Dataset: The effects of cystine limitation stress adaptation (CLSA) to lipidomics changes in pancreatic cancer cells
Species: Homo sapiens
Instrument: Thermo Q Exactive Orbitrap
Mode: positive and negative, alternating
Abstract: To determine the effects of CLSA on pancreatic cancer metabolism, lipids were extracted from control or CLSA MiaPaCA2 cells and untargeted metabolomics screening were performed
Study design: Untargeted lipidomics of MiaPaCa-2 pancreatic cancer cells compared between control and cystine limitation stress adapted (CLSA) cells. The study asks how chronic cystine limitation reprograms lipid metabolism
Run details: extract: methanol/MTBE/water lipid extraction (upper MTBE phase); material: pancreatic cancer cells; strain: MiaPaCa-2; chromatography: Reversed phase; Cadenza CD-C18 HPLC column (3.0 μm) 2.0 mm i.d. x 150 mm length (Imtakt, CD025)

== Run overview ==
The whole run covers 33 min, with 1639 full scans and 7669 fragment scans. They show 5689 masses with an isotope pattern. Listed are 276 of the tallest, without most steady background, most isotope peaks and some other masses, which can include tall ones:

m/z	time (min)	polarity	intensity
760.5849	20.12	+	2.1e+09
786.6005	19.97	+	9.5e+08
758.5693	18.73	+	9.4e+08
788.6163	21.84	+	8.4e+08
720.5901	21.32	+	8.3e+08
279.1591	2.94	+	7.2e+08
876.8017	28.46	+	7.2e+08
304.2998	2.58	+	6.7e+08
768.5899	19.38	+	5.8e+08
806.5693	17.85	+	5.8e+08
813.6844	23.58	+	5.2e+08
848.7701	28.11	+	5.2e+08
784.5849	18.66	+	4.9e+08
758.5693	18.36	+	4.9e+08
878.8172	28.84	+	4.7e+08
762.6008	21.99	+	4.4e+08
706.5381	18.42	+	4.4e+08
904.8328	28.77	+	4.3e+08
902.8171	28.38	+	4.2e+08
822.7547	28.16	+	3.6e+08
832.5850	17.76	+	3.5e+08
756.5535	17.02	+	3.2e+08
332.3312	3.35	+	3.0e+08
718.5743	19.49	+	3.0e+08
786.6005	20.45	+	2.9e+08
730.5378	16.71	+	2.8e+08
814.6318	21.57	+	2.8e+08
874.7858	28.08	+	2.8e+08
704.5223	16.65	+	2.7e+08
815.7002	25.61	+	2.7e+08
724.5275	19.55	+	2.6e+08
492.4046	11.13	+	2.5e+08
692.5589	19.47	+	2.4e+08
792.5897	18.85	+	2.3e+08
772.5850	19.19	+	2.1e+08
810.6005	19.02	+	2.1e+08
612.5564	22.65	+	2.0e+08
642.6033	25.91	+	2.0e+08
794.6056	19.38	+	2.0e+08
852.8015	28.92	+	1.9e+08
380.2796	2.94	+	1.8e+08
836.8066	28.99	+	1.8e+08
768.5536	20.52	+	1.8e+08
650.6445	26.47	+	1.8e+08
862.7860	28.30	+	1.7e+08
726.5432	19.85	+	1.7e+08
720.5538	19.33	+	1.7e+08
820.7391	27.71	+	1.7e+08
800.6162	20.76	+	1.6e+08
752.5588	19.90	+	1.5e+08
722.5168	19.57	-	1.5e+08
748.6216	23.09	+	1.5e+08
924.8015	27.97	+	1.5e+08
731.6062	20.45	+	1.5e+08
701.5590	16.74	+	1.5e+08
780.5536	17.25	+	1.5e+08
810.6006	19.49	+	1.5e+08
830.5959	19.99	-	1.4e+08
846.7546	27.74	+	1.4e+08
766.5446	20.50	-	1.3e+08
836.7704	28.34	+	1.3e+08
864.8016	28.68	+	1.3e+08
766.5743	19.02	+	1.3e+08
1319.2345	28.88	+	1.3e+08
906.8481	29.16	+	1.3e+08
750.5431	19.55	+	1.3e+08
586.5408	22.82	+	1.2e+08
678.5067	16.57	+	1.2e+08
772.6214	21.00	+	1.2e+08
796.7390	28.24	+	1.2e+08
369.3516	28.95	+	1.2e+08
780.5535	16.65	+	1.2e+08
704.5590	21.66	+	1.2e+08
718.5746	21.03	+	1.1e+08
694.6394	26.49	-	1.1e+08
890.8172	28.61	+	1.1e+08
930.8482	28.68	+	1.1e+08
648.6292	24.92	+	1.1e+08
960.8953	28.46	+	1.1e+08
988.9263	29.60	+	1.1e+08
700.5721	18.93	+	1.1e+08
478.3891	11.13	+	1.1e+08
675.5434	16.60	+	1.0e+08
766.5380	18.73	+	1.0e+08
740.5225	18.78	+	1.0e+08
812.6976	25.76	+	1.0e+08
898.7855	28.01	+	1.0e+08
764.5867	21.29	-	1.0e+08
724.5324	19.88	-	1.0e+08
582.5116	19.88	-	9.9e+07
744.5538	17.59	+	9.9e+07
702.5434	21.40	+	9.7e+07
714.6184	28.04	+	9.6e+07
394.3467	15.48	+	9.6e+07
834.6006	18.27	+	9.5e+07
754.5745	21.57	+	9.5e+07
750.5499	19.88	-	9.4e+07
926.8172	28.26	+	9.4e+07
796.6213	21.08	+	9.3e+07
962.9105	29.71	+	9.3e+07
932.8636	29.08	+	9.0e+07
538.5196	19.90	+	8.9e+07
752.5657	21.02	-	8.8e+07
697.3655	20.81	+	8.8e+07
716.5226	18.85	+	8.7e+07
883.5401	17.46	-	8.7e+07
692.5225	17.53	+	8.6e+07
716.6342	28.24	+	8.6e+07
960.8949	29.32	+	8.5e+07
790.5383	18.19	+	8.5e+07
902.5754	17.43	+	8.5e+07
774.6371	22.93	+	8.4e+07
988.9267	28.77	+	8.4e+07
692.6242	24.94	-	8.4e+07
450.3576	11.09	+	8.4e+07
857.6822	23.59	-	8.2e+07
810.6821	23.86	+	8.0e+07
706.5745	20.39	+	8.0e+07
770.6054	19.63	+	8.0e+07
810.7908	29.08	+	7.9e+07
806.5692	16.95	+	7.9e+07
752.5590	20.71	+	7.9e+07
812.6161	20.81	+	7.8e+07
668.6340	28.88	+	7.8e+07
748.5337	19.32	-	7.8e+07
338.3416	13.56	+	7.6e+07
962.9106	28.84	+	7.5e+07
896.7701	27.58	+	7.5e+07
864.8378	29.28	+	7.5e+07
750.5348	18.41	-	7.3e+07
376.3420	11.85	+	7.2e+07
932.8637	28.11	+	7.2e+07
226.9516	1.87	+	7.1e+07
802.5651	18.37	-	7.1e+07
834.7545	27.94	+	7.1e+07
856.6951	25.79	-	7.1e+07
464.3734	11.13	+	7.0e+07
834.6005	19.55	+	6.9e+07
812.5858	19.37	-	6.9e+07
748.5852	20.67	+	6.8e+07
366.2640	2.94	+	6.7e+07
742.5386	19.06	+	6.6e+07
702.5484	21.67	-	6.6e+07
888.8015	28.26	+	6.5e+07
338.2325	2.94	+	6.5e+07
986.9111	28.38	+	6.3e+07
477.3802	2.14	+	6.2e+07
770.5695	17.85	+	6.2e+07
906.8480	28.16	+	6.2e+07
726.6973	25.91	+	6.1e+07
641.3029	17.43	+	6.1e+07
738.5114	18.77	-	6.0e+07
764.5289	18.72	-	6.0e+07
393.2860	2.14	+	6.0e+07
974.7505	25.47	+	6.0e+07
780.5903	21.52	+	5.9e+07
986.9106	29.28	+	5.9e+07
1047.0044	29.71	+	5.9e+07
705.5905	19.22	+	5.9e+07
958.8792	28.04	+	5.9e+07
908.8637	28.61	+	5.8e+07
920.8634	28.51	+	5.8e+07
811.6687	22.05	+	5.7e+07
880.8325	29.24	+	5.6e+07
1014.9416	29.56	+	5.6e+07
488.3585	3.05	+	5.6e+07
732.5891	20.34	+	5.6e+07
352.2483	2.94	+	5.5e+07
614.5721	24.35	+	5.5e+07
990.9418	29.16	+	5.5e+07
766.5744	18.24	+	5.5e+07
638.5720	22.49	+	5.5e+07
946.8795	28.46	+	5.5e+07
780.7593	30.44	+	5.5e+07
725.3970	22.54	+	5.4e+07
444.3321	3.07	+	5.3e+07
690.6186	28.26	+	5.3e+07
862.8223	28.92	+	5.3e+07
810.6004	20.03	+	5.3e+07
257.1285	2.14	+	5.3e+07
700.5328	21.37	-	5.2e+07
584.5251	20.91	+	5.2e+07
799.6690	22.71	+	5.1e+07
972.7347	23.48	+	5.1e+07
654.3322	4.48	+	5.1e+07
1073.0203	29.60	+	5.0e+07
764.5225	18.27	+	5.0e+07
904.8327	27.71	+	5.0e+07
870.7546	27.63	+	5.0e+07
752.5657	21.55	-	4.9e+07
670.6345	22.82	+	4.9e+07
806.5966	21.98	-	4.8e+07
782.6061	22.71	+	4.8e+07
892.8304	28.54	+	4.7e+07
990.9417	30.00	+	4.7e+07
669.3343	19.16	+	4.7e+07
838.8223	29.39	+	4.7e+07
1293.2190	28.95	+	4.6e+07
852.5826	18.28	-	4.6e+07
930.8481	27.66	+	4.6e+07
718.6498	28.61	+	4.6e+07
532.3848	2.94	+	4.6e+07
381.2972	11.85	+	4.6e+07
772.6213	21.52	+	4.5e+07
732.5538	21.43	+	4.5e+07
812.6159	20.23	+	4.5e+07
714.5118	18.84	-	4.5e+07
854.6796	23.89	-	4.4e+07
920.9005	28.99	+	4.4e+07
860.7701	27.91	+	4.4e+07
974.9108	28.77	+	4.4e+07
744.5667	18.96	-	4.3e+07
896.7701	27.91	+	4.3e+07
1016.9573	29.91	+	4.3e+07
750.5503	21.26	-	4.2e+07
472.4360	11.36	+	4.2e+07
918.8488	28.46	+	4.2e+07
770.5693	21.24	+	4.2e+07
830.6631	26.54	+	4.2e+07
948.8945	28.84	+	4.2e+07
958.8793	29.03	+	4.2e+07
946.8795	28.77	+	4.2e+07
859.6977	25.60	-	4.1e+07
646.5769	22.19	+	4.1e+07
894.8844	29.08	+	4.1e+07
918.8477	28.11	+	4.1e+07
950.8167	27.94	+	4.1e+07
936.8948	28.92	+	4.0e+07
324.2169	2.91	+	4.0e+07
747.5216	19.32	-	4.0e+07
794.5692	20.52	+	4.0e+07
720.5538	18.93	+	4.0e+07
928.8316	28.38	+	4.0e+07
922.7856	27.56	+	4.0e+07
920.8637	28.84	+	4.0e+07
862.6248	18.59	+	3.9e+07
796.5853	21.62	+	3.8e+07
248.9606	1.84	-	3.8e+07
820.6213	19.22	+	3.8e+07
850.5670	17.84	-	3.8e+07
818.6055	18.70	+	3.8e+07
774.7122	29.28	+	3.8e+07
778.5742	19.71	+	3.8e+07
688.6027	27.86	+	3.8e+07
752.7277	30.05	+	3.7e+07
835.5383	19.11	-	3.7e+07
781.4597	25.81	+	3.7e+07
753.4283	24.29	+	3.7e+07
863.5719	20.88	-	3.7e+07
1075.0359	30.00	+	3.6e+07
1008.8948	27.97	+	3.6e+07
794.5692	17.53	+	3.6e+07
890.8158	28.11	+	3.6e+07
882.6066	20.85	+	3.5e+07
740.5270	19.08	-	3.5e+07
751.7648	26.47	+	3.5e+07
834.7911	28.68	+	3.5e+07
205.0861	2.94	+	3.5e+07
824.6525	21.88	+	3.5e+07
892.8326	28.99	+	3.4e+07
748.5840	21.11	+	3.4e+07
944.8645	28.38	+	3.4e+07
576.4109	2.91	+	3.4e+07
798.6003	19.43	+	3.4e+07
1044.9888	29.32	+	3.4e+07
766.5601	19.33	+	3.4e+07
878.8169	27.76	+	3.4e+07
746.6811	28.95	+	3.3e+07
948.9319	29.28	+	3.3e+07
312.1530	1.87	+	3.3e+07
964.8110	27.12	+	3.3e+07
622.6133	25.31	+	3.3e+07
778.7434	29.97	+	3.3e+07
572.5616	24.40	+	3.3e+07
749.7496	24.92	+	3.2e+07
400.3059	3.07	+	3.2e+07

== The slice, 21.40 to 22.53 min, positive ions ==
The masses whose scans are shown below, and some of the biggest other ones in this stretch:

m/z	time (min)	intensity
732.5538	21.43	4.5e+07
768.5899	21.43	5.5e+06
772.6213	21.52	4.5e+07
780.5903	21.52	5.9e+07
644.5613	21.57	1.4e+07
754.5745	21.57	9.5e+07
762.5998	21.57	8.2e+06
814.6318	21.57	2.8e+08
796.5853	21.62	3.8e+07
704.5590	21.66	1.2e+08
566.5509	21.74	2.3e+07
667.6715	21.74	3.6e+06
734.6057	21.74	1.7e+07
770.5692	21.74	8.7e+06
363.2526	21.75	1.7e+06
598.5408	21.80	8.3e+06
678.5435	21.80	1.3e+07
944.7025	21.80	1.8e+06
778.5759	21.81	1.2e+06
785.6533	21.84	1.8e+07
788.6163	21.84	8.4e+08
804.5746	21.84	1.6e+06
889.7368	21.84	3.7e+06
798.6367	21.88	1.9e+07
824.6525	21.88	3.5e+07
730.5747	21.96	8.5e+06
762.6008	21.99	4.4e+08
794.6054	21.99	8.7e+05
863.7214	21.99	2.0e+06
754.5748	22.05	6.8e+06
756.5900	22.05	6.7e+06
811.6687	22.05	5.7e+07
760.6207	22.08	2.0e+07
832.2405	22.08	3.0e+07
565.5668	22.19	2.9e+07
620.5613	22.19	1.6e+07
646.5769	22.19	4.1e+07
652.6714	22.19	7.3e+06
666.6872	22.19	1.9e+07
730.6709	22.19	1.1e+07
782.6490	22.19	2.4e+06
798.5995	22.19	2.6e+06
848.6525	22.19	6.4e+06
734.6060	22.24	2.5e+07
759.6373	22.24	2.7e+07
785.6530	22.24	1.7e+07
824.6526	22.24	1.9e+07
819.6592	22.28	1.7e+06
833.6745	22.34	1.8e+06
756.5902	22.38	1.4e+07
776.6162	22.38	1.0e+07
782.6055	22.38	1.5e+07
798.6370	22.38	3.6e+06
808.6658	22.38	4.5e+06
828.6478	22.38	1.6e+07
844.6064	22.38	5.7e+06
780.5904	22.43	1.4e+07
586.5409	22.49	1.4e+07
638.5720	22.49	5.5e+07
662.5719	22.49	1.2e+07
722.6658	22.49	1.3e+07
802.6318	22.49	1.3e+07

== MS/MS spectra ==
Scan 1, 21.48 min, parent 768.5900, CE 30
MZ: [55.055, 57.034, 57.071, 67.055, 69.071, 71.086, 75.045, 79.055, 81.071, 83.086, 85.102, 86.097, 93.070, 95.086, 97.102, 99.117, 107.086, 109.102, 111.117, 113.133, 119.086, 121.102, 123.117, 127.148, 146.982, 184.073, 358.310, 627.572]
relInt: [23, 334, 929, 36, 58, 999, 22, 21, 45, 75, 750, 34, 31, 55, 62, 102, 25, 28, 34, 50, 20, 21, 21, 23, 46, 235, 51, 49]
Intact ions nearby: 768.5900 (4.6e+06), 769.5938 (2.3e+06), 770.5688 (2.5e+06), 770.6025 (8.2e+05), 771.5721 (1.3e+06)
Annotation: Low-mass fragments fit 113.133 C8H17+, 99.117 C7H15+, 97.102 C7H13+, 95.086 C7H11+, 85.102 C6H13+, 83.086 C6H11+, 71.086 C5H11+, 69.071 C5H9+, 57.071 C4H9+, 57.034 C3H5O+.

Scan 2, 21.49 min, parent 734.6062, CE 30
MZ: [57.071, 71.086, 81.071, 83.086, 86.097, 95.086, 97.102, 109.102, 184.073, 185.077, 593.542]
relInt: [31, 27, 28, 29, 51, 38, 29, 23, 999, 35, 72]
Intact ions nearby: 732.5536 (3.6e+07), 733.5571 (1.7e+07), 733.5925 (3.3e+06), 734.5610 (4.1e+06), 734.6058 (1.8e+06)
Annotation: Likely the lipid PC O-33:0 (C41H84NO7P, [M+H]+). Confidence 0.77. The spectrum may be mixed.
Assigned peaks:
86.097 C5H12N+
184.073 C5H15NO4P+

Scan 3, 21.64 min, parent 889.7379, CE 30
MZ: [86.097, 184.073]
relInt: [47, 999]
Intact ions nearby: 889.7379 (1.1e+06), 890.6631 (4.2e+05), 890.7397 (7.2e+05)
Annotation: Ion C50H102N2O8P+, likely [M+NH4]+ of C50H98NO8P; structure open. Confidence 0.87. Class: Glycerophospholipids.
Assigned peaks:
86.097 C5H12N+
184.073 C5H15NO4P+

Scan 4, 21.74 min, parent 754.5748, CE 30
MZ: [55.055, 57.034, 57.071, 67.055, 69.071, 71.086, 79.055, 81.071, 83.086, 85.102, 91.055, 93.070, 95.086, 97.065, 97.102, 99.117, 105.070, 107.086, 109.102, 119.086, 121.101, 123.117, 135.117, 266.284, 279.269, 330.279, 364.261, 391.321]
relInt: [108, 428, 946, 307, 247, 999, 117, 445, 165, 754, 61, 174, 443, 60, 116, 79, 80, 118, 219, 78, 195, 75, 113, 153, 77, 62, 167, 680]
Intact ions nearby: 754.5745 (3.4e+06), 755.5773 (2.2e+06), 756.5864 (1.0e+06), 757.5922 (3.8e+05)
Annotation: Ion C43H81NO7P+, likely [M+H]+ of C43H80NO7P; structure open. Confidence 0.74.
Assigned peaks:
55.055 C4H7+
57.034 C3H5O+
57.071 C4H9+
67.055 C5H7+
69.071 C5H9+
71.086 C5H11+
79.055 C6H7+
81.071 C6H9+
83.086 C6H11+
85.102 C6H13+
91.055 C7H7+
93.070 C7H9+
95.086 C7H11+
97.065 C6H9O+
97.102 C7H13+
99.117 C7H15+
105.070 C8H9+
107.086 C8H11+
109.102 C8H13+
119.086 C9H11+
121.101 C9H13+
123.117 C9H15+
135.117 C10H15+
266.284 C18H36N+
279.269 C19H35O+
330.279 C22H36NO+
364.261 C18H39NO4P+
391.321 C25H43O3+

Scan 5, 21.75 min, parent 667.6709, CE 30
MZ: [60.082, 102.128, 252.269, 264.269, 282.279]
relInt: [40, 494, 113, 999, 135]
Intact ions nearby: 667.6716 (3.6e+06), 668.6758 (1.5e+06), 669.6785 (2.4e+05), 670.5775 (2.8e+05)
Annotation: A weak lead: Cer 42:1;O2, C42H83NO3, [M+NH4]+. Confidence 0.55.
Assigned peaks:
60.082 C3H10N+
102.128 C6H16N+
252.269 C17H34N+
264.269 C18H34N+
282.279 C18H36NO+

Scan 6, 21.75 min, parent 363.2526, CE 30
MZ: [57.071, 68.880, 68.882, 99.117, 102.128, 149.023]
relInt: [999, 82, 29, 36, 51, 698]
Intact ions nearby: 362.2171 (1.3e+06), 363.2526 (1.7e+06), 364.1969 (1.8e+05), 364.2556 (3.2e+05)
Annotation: Tentative composition C22H35O4+. The call may need more than this one scan. Confidence 0.71.
Assigned peaks:
57.071 C4H9+
149.023 C8H5O3+
Structure candidates for C22H34O4 [M+H]+, most likely first:
Diisoheptyl phthalate, CC(C)CCCCOC(=O)c1ccccc1C(=O)OCCCCC(C)C (18%)
Diheptyl phthalate, CCCCCCCOC(=O)c1ccccc1C(=O)OCCCCCCC (10%)
something else (72%)

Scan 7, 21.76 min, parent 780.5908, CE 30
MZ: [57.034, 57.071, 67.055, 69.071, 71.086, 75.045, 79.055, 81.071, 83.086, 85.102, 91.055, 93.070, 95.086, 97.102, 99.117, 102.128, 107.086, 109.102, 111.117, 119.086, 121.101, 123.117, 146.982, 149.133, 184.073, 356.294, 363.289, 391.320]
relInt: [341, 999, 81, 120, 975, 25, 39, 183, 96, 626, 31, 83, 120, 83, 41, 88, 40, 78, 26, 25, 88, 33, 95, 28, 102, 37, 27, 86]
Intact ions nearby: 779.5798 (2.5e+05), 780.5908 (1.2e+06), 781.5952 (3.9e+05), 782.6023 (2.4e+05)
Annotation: Ion C45H83NO7P+, likely [M+H]+ of C45H82NO7P; structure open. Confidence 0.80. Class: Glycerophospholipids.
Assigned peaks:
57.034 C3H5O+
57.071 C4H9+
67.055 C5H7+
69.071 C5H9+
71.086 C5H11+
81.071 C6H9+
83.086 C6H11+
85.102 C6H13+
93.070 C7H9+
95.086 C7H11+
97.102 C7H13+
99.117 C7H15+
102.128 C6H16N+
107.086 C8H11+
109.102 C8H13+
121.101 C9H13+
184.073 C5H15NO4P+
391.320 C25H43O3+

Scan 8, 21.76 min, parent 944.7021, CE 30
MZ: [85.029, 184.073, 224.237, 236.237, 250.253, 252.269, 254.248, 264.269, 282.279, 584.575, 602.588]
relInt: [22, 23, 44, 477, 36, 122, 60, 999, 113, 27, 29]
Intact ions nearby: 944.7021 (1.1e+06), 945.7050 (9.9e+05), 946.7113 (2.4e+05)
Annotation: A weak lead: Hex2Cer 40:2;O2, C52H97NO13, [M+H]+. Confidence 0.68.
Assigned peaks:
224.237 C15H30N+
236.237 C16H30N+
252.269 C17H34N+
254.248 C16H32NO+
264.269 C18H34N+
282.279 C18H36NO+

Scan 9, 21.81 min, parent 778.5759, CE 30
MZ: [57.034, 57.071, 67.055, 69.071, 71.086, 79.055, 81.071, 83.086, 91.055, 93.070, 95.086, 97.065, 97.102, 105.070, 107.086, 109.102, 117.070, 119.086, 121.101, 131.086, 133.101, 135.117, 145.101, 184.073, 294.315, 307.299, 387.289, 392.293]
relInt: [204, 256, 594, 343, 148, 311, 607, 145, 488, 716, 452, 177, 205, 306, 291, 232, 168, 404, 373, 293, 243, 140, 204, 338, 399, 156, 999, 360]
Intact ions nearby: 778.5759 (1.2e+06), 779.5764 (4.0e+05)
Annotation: Ion C45H81NO7P+, likely [M+H]+ of C45H80NO7P; structure open. Confidence 0.98. Class: Glycerophospholipids.
Assigned peaks:
57.034 C3H5O+
57.071 C4H9+
67.055 C5H7+
69.071 C5H9+
71.086 C5H11+
79.055 C6H7+
81.071 C6H9+
83.086 C6H11+
91.055 C7H7+
93.070 C7H9+
95.086 C7H11+
97.065 C6H9O+
97.102 C7H13+
105.070 C8H9+
107.086 C8H11+
109.102 C8H13+
117.070 C9H9+
119.086 C9H11+
121.101 C9H13+
131.086 C10H11+
133.101 C10H13+
135.117 C10H15+
145.101 C11H13+
184.073 C5H15NO4P+
294.315 C20H40N+
307.299 C21H39O+
387.289 C25H39O3+
392.293 C20H43NO4P+

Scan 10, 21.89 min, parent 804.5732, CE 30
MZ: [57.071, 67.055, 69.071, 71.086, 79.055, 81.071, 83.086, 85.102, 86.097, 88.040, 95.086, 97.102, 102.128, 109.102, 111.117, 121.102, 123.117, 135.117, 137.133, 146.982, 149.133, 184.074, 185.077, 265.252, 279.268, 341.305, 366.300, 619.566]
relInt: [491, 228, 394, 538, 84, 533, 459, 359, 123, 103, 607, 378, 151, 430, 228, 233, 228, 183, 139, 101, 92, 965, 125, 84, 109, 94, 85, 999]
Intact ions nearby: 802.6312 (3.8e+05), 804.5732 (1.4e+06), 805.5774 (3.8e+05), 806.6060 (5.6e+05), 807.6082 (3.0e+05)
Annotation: Low-mass fragments fit 149.133 C11H17+, 137.133 C10H17+, 135.117 C10H15+, 123.117 C9H15+, 121.102 C9H13+, 111.117 C8H15+, 109.102 C8H13+, 102.128 C6H16N+, 97.102 C7H13+, 95.086 C7H11+, 88.040 C3H6NO2+, 86.097 C5H12N+, 85.102 C6H13+, 83.086 C6H11+, 81.071 C6H9+, 79.055 C6H7+, 71.086 C5H11+, 69.071 C5H9+, 67.055 C5H7+, 57.071 C4H9+.

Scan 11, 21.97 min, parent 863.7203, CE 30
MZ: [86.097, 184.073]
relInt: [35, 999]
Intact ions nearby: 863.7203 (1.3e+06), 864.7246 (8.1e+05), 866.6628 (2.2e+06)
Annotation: Tentative composition C48H100N2O8P+. Confidence 0.84.
Assigned peaks:
184.073 C5H15NO4P+

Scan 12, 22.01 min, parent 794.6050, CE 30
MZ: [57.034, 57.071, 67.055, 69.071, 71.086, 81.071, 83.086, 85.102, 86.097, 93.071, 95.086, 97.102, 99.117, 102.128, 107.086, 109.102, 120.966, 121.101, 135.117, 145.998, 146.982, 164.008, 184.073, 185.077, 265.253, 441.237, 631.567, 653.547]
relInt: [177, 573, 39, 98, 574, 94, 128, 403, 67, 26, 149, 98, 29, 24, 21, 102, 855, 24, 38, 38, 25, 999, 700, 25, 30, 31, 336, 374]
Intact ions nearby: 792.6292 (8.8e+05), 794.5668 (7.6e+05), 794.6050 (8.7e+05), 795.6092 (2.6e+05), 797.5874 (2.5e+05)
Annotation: Tentative composition C46H85NO7P+. Confidence 0.56.
Assigned peaks:
57.034 C3H5O+
57.071 C4H9+
69.071 C5H9+
71.086 C5H11+
81.071 C6H9+
83.086 C6H11+
85.102 C6H13+
86.097 C5H12N+
95.086 C7H11+
97.102 C7H13+
109.102 C8H13+
184.073 C5H15NO4P+
631.567 C41H75O4+
653.547 C36H78O7P+

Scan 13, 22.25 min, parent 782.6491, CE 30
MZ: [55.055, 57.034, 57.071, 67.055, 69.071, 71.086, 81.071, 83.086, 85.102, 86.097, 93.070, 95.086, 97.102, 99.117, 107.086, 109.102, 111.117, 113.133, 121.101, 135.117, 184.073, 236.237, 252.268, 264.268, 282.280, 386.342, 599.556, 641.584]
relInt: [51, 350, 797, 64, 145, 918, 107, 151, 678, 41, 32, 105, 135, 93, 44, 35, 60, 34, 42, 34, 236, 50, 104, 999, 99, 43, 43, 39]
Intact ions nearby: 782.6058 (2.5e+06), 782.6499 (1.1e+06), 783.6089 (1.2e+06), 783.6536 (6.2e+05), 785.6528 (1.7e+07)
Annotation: Low-mass fragments fit 111.117 C8H15+, 99.117 C7H15+, 97.102 C7H13+, 95.086 C7H11+, 85.102 C6H13+, 83.086 C6H11+, 81.071 C6H9+, 71.086 C5H11+, 69.071 C5H9+, 67.055 C5H7+, 57.071 C4H9+, 57.034 C3H5O+. The spectrum may be mixed.

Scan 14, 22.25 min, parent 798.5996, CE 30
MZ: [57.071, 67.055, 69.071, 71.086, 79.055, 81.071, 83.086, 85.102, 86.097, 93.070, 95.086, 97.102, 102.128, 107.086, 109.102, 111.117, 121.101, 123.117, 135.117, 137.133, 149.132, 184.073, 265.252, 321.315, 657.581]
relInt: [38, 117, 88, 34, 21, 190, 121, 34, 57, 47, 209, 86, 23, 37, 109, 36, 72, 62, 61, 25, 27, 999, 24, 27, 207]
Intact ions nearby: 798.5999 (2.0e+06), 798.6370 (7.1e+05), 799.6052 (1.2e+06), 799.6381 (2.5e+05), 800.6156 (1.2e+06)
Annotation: Ion formula C45H85NO8P+; adduct and structure open. Confidence 1.00. Class: Glycerophospholipids.
Assigned peaks:
67.055 C5H7+
69.071 C5H9+
81.071 C6H9+
83.086 C6H11+
86.097 C5H12N+
93.070 C7H9+
95.086 C7H11+
97.102 C7H13+
109.102 C8H13+
121.101 C9H13+
123.117 C9H15+
135.117 C10H15+
184.073 C5H15NO4P+
657.581 C43H77O4+

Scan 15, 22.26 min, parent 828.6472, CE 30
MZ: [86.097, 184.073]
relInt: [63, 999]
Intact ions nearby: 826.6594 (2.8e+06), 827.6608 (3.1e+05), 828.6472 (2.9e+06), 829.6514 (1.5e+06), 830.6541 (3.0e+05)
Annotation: Ion formula C47H91NO8P+; adduct and structure open. Confidence 1.00.
Assigned peaks:
86.097 C5H12N+
184.073 C5H15NO4P+

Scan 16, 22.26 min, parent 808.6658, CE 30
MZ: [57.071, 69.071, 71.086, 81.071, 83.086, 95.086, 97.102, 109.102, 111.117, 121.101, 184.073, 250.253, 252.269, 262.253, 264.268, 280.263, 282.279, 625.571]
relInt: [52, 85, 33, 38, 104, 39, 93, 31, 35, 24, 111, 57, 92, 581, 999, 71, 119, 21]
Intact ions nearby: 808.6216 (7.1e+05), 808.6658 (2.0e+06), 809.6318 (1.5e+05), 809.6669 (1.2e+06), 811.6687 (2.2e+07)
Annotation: Fragments are those of a hexosylceramide. Mass fits HexCer 42:3;O2, C48H89NO8, as [M+H]+.
Assigned peaks:
57.071 C4H9+
69.071 C5H9+
83.086 C6H11+
97.102 C7H13+
250.253 C17H32N+
252.269 C17H34N+
262.253 C18H32N+
264.268 C18H34N+
280.263 C18H34NO+
282.279 C18H36NO+

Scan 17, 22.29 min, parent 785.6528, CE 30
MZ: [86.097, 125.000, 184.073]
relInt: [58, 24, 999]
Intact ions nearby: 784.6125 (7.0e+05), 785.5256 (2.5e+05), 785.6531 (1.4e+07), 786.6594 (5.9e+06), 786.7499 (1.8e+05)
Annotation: [M+H]+ of SM 40:2;O2, C45H89N2O6P (rule-based lipid annotation).
Assigned peaks:
86.097 C5H12N+
184.073 C5H15NO4P+

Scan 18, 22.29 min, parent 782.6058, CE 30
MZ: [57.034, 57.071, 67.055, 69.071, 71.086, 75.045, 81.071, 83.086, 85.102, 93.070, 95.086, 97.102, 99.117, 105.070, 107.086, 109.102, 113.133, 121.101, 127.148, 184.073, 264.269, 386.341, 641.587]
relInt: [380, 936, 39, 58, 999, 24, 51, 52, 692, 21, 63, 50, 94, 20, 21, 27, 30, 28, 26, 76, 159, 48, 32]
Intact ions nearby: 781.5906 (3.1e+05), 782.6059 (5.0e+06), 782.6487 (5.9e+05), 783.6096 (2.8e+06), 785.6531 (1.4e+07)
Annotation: Tentative composition C45H85NO7P+. The call may need more than this one scan. Confidence 0.73.
Assigned peaks:
57.034 C3H5O+
57.071 C4H9+
69.071 C5H9+
71.086 C5H11+
81.071 C6H9+
83.086 C6H11+
85.102 C6H13+
95.086 C7H11+
97.102 C7H13+
99.117 C7H15+
184.073 C5H15NO4P+
264.269 C18H34N+
386.341 C26H44NO+

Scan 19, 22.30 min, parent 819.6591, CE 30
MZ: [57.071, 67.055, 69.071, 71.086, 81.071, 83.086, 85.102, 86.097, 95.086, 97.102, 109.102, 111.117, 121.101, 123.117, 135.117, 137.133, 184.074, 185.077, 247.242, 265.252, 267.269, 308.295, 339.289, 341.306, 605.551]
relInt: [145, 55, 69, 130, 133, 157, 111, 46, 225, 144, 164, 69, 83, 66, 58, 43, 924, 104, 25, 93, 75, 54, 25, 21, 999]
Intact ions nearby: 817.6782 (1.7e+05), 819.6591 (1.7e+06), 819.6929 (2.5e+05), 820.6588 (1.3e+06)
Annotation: Ion C45H92N2O8P+, likely [M+NH4]+ of C45H88NO8P; structure open. Confidence 0.90.
Assigned peaks:
57.071 C4H9+
67.055 C5H7+
69.071 C5H9+
71.086 C5H11+
81.071 C6H9+
83.086 C6H11+
85.102 C6H13+
86.097 C5H12N+
95.086 C7H11+
97.102 C7H13+
109.102 C8H13+
111.117 C8H15+
121.101 C9H13+
123.117 C9H15+
135.117 C10H15+
137.133 C10H17+
184.074 C5H15NO4P+
265.252 C18H33O+
267.269 C18H35O+
308.295 C20H38NO+
605.551 C39H73O4+

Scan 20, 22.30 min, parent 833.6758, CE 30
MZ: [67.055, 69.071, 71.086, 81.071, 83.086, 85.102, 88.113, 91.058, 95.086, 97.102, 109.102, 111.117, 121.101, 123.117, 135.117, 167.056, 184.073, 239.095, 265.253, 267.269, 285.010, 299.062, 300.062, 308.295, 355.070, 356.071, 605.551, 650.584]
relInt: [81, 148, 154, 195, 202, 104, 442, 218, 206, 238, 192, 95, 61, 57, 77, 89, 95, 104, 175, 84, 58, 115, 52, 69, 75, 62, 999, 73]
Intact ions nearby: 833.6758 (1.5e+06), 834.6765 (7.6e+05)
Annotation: Low-mass fragments fit 135.117 C10H15+, 123.117 C9H15+, 121.101 C9H13+, 111.117 C8H15+, 109.102 C8H13+, 97.102 C7H13+, 95.086 C7H11+, 88.113 C5H14N+, 85.102 C6H13+, 83.086 C6H11+, 81.071 C6H9+, 71.086 C5H11+, 69.071 C5H9+, 67.055 C5H7+.

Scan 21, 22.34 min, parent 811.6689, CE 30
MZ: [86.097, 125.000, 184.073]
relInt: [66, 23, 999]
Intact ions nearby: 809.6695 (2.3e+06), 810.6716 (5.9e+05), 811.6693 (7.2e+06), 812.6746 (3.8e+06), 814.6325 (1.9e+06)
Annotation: SM 42:3;O2, C47H91N2O6P, [M+H]+; sphingomyelin by its class-specific fragments.
Assigned peaks:
86.097 C5H12N+
184.073 C5H15NO4P+

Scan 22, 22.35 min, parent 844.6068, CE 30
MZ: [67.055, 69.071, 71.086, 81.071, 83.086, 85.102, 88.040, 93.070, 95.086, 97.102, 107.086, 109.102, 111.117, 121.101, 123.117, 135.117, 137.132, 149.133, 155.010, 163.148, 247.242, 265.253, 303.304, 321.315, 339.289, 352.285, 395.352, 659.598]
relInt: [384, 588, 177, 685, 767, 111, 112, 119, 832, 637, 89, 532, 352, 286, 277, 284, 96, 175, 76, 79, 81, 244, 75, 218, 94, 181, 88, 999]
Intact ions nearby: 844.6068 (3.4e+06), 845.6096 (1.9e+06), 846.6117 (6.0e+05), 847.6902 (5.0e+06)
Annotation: Level 3: PS 40:2 | C46H86NO10P | [M+H]+. Only the total of carbons and double bonds is known.
Assigned peaks:
67.055 C5H7+
69.071 C5H9+
71.086 C5H11+
81.071 C6H9+
83.086 C6H11+
85.102 C6H13+
88.040 C3H6NO2+
93.070 C7H9+
95.086 C7H11+
97.102 C7H13+
107.086 C8H11+
109.102 C8H13+
111.117 C8H15+
121.101 C9H13+
123.117 C9H15+
135.117 C10H15+
137.132 C10H17+
149.133 C11H17+
155.010 C3H8O5P+
163.148 C12H19+
247.242 C18H31+
265.253 C18H33O+
303.304 C22H39+
321.315 C22H41O+
339.289 C21H39O3+
352.285 C21H38NO3+
395.352 C25H47O3+
659.598 C43H79O4+

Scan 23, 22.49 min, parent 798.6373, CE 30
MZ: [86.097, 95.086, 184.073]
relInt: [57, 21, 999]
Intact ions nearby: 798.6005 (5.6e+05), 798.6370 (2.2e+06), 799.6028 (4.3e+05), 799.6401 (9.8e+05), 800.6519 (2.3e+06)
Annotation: Lipid: PC O-38:3 (C46H88NO7P, [M+H]+).
Assigned peaks:
86.097 C5H12N+
184.073 C5H15NO4P+

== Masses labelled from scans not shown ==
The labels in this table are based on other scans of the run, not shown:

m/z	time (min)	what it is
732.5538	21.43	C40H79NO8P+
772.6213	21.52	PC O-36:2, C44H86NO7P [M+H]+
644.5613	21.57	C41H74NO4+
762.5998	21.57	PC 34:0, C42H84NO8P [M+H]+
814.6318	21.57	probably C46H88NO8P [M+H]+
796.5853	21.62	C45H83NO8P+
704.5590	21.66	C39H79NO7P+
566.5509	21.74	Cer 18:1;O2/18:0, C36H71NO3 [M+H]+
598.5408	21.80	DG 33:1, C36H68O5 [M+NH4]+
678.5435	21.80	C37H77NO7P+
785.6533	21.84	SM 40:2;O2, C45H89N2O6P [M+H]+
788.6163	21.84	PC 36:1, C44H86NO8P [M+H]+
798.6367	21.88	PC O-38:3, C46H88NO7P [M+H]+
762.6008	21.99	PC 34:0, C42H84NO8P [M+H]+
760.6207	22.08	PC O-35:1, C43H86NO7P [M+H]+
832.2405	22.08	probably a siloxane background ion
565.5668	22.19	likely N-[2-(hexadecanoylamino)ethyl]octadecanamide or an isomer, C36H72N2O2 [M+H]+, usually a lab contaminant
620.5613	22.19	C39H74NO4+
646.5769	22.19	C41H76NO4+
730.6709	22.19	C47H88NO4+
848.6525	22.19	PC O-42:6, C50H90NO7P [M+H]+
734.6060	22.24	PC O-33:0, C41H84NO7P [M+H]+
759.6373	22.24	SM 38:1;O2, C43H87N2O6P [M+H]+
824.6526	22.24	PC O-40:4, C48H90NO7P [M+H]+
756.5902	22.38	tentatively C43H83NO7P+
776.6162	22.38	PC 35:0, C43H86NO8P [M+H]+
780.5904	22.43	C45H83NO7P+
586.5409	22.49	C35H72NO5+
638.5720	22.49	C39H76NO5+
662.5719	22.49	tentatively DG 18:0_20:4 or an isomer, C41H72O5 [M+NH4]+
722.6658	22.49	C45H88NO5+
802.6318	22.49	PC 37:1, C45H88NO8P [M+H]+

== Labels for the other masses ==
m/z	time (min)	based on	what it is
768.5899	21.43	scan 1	no label
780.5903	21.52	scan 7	probably C45H82NO7P [M+H]+
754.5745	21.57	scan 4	probably C43H80NO7P [M+H]+
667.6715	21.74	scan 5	tentatively Cer 42:1;O2, C42H83NO3 [M+NH4]+
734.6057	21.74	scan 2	likely PC O-33:0, C41H84NO7P [M+H]+ (the spectrum may be mixed)
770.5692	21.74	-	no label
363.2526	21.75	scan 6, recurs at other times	tentatively C22H35O4+ (perhaps background, or a peak's tail)
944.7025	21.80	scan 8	tentatively Hex2Cer 40:2;O2, C52H97NO13 [M+H]+
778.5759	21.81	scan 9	probably C45H80NO7P [M+H]+
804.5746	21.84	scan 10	no label
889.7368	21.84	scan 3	probably C50H98NO8P [M+NH4]+
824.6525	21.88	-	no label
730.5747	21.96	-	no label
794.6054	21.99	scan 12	tentatively C46H85NO7P+
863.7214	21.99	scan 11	tentatively C48H100N2O8P+
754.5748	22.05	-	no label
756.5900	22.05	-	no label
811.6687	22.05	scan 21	SM 42:3;O2, C47H91N2O6P [M+H]+
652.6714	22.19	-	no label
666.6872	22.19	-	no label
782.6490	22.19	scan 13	no label
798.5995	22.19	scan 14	C45H85NO8P+
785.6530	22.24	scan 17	SM 40:2;O2, C45H89N2O6P [M+H]+
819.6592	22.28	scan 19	probably C45H88NO8P [M+NH4]+
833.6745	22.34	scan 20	no label
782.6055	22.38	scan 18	tentatively C45H85NO7P+
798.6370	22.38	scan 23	PC O-38:3, C46H88NO7P [M+H]+
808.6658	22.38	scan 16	HexCer 42:3;O2, C48H89NO8 [M+H]+
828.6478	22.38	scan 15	C47H91NO8P+
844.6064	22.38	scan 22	PS 40:2, C46H86NO10P [M+H]+